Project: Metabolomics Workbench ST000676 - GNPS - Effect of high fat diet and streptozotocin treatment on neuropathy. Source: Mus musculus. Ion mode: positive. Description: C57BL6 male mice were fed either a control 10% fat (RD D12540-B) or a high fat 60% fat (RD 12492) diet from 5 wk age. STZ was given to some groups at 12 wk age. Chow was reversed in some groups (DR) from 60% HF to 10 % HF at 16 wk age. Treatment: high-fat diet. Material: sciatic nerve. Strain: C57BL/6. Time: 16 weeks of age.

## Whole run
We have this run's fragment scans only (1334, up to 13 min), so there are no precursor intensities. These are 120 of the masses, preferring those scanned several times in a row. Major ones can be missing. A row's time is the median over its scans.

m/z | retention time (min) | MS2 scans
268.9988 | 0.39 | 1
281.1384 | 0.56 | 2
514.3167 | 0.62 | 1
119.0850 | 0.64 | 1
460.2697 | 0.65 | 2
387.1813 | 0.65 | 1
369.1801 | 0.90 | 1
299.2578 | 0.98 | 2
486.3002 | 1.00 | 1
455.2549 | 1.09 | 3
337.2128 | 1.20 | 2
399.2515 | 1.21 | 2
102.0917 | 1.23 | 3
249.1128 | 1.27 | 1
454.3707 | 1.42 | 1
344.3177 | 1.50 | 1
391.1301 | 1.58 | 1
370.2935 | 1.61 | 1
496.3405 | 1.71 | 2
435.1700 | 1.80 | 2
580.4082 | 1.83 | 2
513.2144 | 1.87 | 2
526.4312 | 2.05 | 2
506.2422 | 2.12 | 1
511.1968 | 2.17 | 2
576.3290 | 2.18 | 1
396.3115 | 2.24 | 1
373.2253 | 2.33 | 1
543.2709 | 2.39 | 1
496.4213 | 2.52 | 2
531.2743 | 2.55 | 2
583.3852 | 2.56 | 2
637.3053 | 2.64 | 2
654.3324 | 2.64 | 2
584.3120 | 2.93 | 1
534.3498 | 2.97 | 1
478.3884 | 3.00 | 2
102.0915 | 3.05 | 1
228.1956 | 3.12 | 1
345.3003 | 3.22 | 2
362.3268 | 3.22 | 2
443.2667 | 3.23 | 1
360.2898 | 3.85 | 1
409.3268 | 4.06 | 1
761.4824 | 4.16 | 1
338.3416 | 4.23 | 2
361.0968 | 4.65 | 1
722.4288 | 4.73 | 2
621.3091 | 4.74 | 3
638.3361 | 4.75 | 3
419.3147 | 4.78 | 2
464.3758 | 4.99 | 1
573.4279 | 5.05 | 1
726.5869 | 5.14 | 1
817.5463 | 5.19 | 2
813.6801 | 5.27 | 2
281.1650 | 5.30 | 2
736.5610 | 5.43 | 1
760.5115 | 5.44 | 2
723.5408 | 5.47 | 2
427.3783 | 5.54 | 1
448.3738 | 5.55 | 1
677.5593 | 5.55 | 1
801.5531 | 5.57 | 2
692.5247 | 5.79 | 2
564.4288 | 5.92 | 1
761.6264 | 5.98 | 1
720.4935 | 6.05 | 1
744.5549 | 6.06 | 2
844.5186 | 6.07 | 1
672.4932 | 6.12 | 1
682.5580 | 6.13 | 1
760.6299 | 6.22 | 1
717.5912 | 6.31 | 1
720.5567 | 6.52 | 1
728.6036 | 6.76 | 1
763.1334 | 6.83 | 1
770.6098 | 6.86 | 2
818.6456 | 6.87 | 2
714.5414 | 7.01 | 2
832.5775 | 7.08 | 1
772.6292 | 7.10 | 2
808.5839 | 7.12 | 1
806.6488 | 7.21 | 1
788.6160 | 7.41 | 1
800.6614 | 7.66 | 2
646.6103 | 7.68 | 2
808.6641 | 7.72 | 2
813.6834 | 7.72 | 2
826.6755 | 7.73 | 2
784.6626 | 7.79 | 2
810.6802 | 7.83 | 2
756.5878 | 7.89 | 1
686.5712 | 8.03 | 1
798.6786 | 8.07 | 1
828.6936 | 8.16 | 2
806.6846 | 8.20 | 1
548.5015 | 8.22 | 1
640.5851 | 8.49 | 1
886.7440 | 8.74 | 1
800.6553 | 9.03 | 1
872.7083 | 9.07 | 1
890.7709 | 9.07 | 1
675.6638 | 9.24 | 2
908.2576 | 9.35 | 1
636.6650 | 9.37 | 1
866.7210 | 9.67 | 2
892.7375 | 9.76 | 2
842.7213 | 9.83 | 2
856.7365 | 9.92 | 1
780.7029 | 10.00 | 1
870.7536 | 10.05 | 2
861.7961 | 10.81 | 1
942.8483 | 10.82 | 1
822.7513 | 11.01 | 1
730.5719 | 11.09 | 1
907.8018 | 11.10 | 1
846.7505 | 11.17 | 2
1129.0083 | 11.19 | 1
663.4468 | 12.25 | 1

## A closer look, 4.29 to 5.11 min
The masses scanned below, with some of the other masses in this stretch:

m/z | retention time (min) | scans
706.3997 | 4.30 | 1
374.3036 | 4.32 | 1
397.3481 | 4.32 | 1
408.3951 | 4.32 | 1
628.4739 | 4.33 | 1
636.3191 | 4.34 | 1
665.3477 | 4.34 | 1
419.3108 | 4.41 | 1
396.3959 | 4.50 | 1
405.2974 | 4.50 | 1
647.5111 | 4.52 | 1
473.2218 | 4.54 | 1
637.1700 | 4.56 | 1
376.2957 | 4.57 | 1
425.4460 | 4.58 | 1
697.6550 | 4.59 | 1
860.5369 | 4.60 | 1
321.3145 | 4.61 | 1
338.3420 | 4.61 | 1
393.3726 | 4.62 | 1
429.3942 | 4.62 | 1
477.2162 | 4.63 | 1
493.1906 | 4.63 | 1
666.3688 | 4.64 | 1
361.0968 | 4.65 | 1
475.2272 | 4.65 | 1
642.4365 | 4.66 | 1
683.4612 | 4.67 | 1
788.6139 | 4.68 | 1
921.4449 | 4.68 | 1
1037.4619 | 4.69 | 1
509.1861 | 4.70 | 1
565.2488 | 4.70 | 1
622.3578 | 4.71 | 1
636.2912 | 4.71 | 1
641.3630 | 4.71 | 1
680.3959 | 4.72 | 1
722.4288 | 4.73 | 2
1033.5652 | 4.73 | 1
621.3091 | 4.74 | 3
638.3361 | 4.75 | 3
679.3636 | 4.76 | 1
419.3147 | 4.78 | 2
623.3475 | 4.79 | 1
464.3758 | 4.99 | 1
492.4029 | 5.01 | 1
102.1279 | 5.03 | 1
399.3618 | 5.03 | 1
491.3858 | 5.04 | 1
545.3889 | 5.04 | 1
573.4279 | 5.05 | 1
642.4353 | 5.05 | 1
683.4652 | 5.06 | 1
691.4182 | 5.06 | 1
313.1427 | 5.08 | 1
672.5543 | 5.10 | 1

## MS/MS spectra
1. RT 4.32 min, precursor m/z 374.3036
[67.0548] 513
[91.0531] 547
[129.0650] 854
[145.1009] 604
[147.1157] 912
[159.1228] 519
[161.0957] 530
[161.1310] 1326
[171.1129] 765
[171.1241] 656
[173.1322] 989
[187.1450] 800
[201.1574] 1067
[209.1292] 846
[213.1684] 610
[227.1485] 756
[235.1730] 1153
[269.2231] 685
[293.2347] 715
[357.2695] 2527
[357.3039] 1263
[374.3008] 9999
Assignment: Low-mass fragments fit 173.1322 C13H17+, 159.1228 C6H15N4O+, 145.1009 C11H13+, 67.0548 C5H7+.

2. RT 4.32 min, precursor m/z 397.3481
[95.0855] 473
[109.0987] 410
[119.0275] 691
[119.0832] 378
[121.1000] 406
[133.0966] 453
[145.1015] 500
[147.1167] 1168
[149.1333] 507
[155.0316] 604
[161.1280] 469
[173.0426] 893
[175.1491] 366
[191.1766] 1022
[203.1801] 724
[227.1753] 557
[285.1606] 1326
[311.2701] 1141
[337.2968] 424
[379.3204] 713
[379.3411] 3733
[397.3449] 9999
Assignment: Composition C28H45O+; not identified further. A better scan would help confirm this.

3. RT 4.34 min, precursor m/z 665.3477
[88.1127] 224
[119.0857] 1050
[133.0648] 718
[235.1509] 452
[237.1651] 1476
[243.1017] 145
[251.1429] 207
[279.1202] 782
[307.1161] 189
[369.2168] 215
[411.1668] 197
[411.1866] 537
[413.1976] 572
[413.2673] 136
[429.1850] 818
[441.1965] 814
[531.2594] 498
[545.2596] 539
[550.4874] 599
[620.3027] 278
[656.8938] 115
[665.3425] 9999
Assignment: Low-mass fragments fit 119.0857 C9H11+, 88.1127 C5H14N+.

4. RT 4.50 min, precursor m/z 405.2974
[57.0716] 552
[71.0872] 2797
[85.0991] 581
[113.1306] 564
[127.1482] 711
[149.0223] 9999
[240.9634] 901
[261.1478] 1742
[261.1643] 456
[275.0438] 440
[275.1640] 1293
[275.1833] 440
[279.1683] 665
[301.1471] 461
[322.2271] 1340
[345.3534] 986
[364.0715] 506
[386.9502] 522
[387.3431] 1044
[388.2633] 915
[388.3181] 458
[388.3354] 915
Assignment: Composition C25H41O4+; not identified further. A better scan would help confirm this.
Fragment ions: 322.2271: C23H30O+•; 275.1640: C17H23O3+ (loss of C8H18O); 261.1478: C16H21O3+ (loss of C9H20O); 149.0223: C8H5O3+; 127.1482: C9H19+
Chance of each structure for C25H40O4 [M+H]+: CC(C)CCCCCCOC(=O)c1ccccc1C(=O)OCCCCCC(C)C, p=0.06; 2-(15-methylhexadecoxycarbonyl)benzoic acid, CC(C)CCCCCCCCCCCCCCOC(=O)c1ccccc1C(=O)O, p=0.06; 2-(14-methylhexadecoxycarbonyl)benzoic acid, CCC(C)CCCCCCCCCCCCCOC(=O)c1ccccc1C(=O)O, p=0.05; none of these, p=0.83

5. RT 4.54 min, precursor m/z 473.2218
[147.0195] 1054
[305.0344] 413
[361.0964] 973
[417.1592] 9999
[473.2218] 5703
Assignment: Formula candidates: C23H39O6P2+, score 0.12. Precursor loses C4H8 to 417.1592.

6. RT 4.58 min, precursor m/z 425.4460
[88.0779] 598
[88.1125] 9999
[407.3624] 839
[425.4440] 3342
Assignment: Formula candidates: C27H57N2O+, score 0.43. Low-mass fragments fit 88.1125 C5H14N+.

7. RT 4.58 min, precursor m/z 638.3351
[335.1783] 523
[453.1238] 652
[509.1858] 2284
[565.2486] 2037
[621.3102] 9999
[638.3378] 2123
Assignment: Best ion formula, uncertain: C33H54NO7P2+.
Fragment ions: 638.3378: precursor; 621.3102: C33H51O7P2+ (loss of NH3); 565.2486: C29H43O7P2+ (loss of C4H11N); 509.1858: C25H35O7P2+ (loss of C8H19N); 453.1238: C21H27O7P2+ (loss of C12H27N)
Chance of each structure for C33H50O7P2 [M+NH4]+: CC(C)(C)c1ccc(OP2OCC3(CO2)COP(=O)(Oc2ccc(C(C)(C)C)cc2C(C)(C)C)OC3)c(C(C)(C)C)c1, p=0.39; none of these, p=0.61

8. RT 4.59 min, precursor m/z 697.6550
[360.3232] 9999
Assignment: Best ion formula, uncertain: C44H86N2NaO2+. Another ion of the same compound would help confirm this.

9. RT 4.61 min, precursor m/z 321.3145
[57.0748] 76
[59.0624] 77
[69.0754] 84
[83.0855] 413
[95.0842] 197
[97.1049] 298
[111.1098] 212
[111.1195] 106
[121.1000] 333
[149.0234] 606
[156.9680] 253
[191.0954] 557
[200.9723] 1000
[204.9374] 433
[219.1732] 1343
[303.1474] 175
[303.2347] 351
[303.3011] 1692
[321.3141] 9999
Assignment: Best ion formula, uncertain: C22H41O+.

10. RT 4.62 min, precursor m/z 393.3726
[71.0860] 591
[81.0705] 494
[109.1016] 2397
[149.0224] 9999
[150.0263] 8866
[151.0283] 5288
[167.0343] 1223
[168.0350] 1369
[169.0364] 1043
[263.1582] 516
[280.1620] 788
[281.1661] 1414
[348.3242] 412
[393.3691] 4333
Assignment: Best ion formula, uncertain: C26H49O2+. Another ion of the same compound would help confirm this. Some main peaks are unassigned, so the spectrum may be mixed.

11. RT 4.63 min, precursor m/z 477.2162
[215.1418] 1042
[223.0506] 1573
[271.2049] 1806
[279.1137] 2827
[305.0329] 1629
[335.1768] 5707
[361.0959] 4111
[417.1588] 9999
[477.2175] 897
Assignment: Formula candidates: C31H29N2O3+, score 0.09.

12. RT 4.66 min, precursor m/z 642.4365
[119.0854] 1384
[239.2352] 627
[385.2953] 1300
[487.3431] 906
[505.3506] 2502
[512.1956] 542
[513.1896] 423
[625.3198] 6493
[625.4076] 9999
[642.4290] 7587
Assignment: Precursor loses NH3 to 625.4076. Low-mass fragments fit 119.0854 C9H11+.

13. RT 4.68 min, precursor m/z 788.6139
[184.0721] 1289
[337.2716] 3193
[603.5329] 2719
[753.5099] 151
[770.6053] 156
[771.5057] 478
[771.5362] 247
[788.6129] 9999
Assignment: Best ion formula, uncertain: C44H87NO8P+. A better scan would help confirm this.
Fragment ions: 788.6129: precursor; 770.6053: C44H85NO7P+ (loss of H2O); 603.5329: C39H71O4+; 337.2716: C21H37O3+; 184.0721: C5H15NO4P+

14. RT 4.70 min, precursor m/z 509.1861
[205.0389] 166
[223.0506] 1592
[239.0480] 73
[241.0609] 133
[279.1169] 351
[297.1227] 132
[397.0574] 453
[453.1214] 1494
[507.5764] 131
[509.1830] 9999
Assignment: Reads as metal adduct ion.

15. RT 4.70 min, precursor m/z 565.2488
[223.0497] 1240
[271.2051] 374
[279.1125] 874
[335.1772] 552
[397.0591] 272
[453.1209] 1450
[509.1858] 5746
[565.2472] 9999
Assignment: Best ion formula, uncertain: C29H43O7P2+.
Fragment ions: 565.2472: precursor; 509.1858: C25H35O7P2+ (loss of C4H8); 453.1209: C21H27O7P2+ (loss of C8H16); 397.0591: C17H19O7P2+ (loss of C12H24); 271.2051: C19H27O+; 223.0497: C4H17O6P2+

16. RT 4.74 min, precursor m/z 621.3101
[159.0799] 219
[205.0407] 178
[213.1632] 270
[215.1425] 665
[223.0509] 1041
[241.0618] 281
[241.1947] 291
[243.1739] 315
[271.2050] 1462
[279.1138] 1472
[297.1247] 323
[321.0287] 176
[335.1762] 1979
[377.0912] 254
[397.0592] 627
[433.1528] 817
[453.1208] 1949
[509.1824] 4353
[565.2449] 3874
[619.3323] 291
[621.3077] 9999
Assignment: Likely formula C33H50O7P2 ([M+H]+, ion C33H51O7P2+). Class: Benzene and substituted derivatives.
Fragment ions: 621.3077: precursor; 565.2449: C29H43O7P2+ (loss of C4H8); 509.1824: C25H35O7P2+ (loss of C8H16); 453.1208: C21H27O7P2+ (loss of C12H24); 433.1528: C19H31O7P2+ (loss of C14H20); 397.0592: C17H19O7P2+; 377.0912: C15H23O7P2+; 297.1247: C15H22O4P+; 271.2050: C19H27O+; 243.1739: C17H23O+; 241.1947: C18H25+; 241.0618: C11H14O4P+; 215.1425: C15H19O+; 213.1632: C16H21+; 159.0799: C11H11O+

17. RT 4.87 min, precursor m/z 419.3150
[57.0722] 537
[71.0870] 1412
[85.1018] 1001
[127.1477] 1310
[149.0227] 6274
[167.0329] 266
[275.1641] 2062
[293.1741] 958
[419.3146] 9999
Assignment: Likely Diisononyl phthalate, CC(C)CCCCCCOC(=O)c1ccccc1C(=O)OCCCCCCC(C)C or a close isomer (C26H42O4, [M+H]+). Class: Benzene and substituted derivatives.
Fragment ions: 419.3146: precursor; 293.1741: C17H25O4+ (loss of C9H18); 275.1641: C17H23O3+ (loss of C9H20O); 167.0329: C8H7O4+; 149.0227: C8H5O3+; 127.1477: C9H19+; 85.1018: C6H13+

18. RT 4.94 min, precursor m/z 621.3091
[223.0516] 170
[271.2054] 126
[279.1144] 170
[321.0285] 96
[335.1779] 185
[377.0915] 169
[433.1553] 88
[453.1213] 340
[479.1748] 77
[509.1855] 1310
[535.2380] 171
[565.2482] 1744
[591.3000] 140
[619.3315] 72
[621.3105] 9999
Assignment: Best ion formula, uncertain: C33H51O7P2+.
Fragment ions: 621.3105: precursor; 591.3000: C32H49O6P2+ (loss of CH2O); 565.2482: C29H43O7P2+ (loss of C4H8); 535.2380: C28H41O6P2+ (loss of C5H10O); 509.1855: C25H35O7P2+ (loss of C8H16); 479.1748: C24H33O6P2+ (loss of C9H18O); 453.1213: C21H27O7P2+ (loss of C12H24); 433.1553: C19H31O7P2+ (loss of C14H20); 377.0915: C15H23O7P2+; 279.1144: C15H20O3P+; 271.2054: C19H27O+; 223.0516: C11H12O3P+
Chance of each structure for C33H50O7P2 [M+H]+: CC(C)(C)c1ccc(OP2OCC3(CO2)COP(=O)(Oc2ccc(C(C)(C)C)cc2C(C)(C)C)OC3)c(C(C)(C)C)c1, p=0.39; none of these, p=0.61

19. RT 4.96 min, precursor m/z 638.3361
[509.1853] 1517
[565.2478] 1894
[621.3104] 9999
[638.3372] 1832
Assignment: This mass peaks at the same time as that of scan 16, and the two masses fit one molecule, C33H50O7P2, as [M+H]+ there and [M+NH4]+ here. The ion is then C33H54NO7P2+.
Fragment ions: 638.3372: precursor; 621.3104: C33H51O7P2+ (loss of NH3); 565.2478: C29H43O7P2+ (loss of C4H11N); 509.1853: C25H35O7P2+ (loss of C8H19N)
Chance of each structure for C33H50O7P2 [M+NH4]+: CC(C)(C)c1ccc(OP2OCC3(CO2)COP(=O)(Oc2ccc(C(C)(C)C)cc2C(C)(C)C)OC3)c(C(C)(C)C)c1, p=0.39; none of these, p=0.61

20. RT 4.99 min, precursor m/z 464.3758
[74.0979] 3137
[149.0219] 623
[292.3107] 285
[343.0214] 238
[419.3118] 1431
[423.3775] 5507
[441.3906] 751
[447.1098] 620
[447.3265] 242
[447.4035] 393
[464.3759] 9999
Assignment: Best ion formula, uncertain: C28H50NO4+. A better scan would help confirm this.

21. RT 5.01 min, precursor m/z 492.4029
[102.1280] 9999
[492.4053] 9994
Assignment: Best ion formula, uncertain: C30H54NO4+.

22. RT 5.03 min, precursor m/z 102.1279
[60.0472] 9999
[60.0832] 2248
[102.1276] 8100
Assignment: Best ion formula, uncertain: C6H16N+. Some main peaks are unassigned, so the spectrum may be mixed.

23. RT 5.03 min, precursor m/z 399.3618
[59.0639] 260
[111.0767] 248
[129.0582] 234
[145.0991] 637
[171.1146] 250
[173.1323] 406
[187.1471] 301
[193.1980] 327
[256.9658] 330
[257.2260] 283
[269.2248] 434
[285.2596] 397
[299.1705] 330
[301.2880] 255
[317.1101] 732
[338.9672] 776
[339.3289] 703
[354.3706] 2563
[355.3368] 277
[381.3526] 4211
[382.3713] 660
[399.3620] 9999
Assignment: Composition C28H47O+; not identified further.

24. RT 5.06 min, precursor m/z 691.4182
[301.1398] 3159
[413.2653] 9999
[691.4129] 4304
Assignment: Best ion formula, uncertain: C40H60NaO8+.
Fragment ions: 691.4129: precursor; 301.1398: C16H22NaO4+

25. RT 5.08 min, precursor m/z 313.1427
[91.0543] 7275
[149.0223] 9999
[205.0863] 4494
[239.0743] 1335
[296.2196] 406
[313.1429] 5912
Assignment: Likely Benzyl butyl phthalate, CCCCOC(=O)c1ccccc1C(=O)OCc1ccccc1 or a close isomer (C19H20O4, [M+H]+). Class: Benzene and substituted derivatives.
Fragment ions: 313.1429: precursor; 205.0863: C12H13O3+ (loss of C7H8O); 149.0223: C8H5O3+ (loss of C11H16O); 91.0543: C7H7+

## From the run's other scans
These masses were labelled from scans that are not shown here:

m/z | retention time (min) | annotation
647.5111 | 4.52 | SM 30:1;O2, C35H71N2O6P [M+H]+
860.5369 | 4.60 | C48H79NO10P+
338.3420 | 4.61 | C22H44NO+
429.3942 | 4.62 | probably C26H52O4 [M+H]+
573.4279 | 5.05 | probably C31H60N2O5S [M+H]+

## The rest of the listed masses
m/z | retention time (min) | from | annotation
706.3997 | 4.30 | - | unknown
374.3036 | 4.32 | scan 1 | unknown
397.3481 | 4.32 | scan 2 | probably C28H45O+
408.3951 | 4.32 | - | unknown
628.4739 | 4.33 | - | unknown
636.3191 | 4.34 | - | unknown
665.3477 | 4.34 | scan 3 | unknown
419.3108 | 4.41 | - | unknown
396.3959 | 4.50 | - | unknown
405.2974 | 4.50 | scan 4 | probably C25H41O4+
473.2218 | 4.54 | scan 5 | unknown
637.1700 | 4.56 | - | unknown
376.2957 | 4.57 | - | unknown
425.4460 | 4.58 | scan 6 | unknown
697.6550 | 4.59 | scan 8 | tentatively C44H86N2NaO2+
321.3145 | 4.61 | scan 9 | tentatively C22H41O+
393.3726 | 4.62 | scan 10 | tentatively C26H49O2+ (the spectrum may be mixed)
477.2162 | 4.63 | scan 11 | unknown
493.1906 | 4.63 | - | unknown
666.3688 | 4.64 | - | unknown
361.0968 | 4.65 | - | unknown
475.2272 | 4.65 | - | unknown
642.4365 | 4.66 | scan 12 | unknown
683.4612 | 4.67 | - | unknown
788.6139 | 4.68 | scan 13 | tentatively C44H87NO8P+
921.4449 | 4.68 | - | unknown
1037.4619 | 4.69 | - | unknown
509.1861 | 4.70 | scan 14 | probably a metal adduct ion
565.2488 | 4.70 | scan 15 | tentatively C29H43O7P2+
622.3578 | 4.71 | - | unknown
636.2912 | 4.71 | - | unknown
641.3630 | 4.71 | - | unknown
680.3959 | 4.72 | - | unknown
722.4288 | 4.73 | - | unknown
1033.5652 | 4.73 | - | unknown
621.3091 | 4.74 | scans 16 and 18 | probably C33H50O7P2 [M+H]+
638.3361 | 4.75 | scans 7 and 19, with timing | probably [M+NH4]+ of the molecule that gives 621.3091 (C33H50O7P2)
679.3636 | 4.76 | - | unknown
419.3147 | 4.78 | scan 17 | likely Diisononyl phthalate or an isomer, C26H42O4 [M+H]+, usually a lab contaminant
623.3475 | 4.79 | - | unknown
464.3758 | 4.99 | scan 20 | tentatively C28H50NO4+
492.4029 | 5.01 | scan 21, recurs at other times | tentatively C30H54NO4+ (perhaps background, or a peak's tail)
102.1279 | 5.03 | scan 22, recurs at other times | tentatively C6H16N+ (the spectrum may be mixed) (perhaps background, or a peak's tail)
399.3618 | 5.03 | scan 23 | probably C28H47O+
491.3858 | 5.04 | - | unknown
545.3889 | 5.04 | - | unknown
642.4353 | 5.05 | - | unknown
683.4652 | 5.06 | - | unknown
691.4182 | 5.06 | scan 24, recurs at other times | tentatively C40H60NaO8+ (perhaps background, or a peak's tail)
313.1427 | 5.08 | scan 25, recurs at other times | likely Benzyl butyl phthalate or an isomer, C19H20O4 [M+H]+, usually a lab contaminant (perhaps background, or a peak's tail)
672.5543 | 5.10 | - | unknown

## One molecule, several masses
- At 4.74 min, 2 masses probably come from one molecule, C33H50O7P2: 621.3091 [M+H]+ and 638.3361 [M+NH4]+.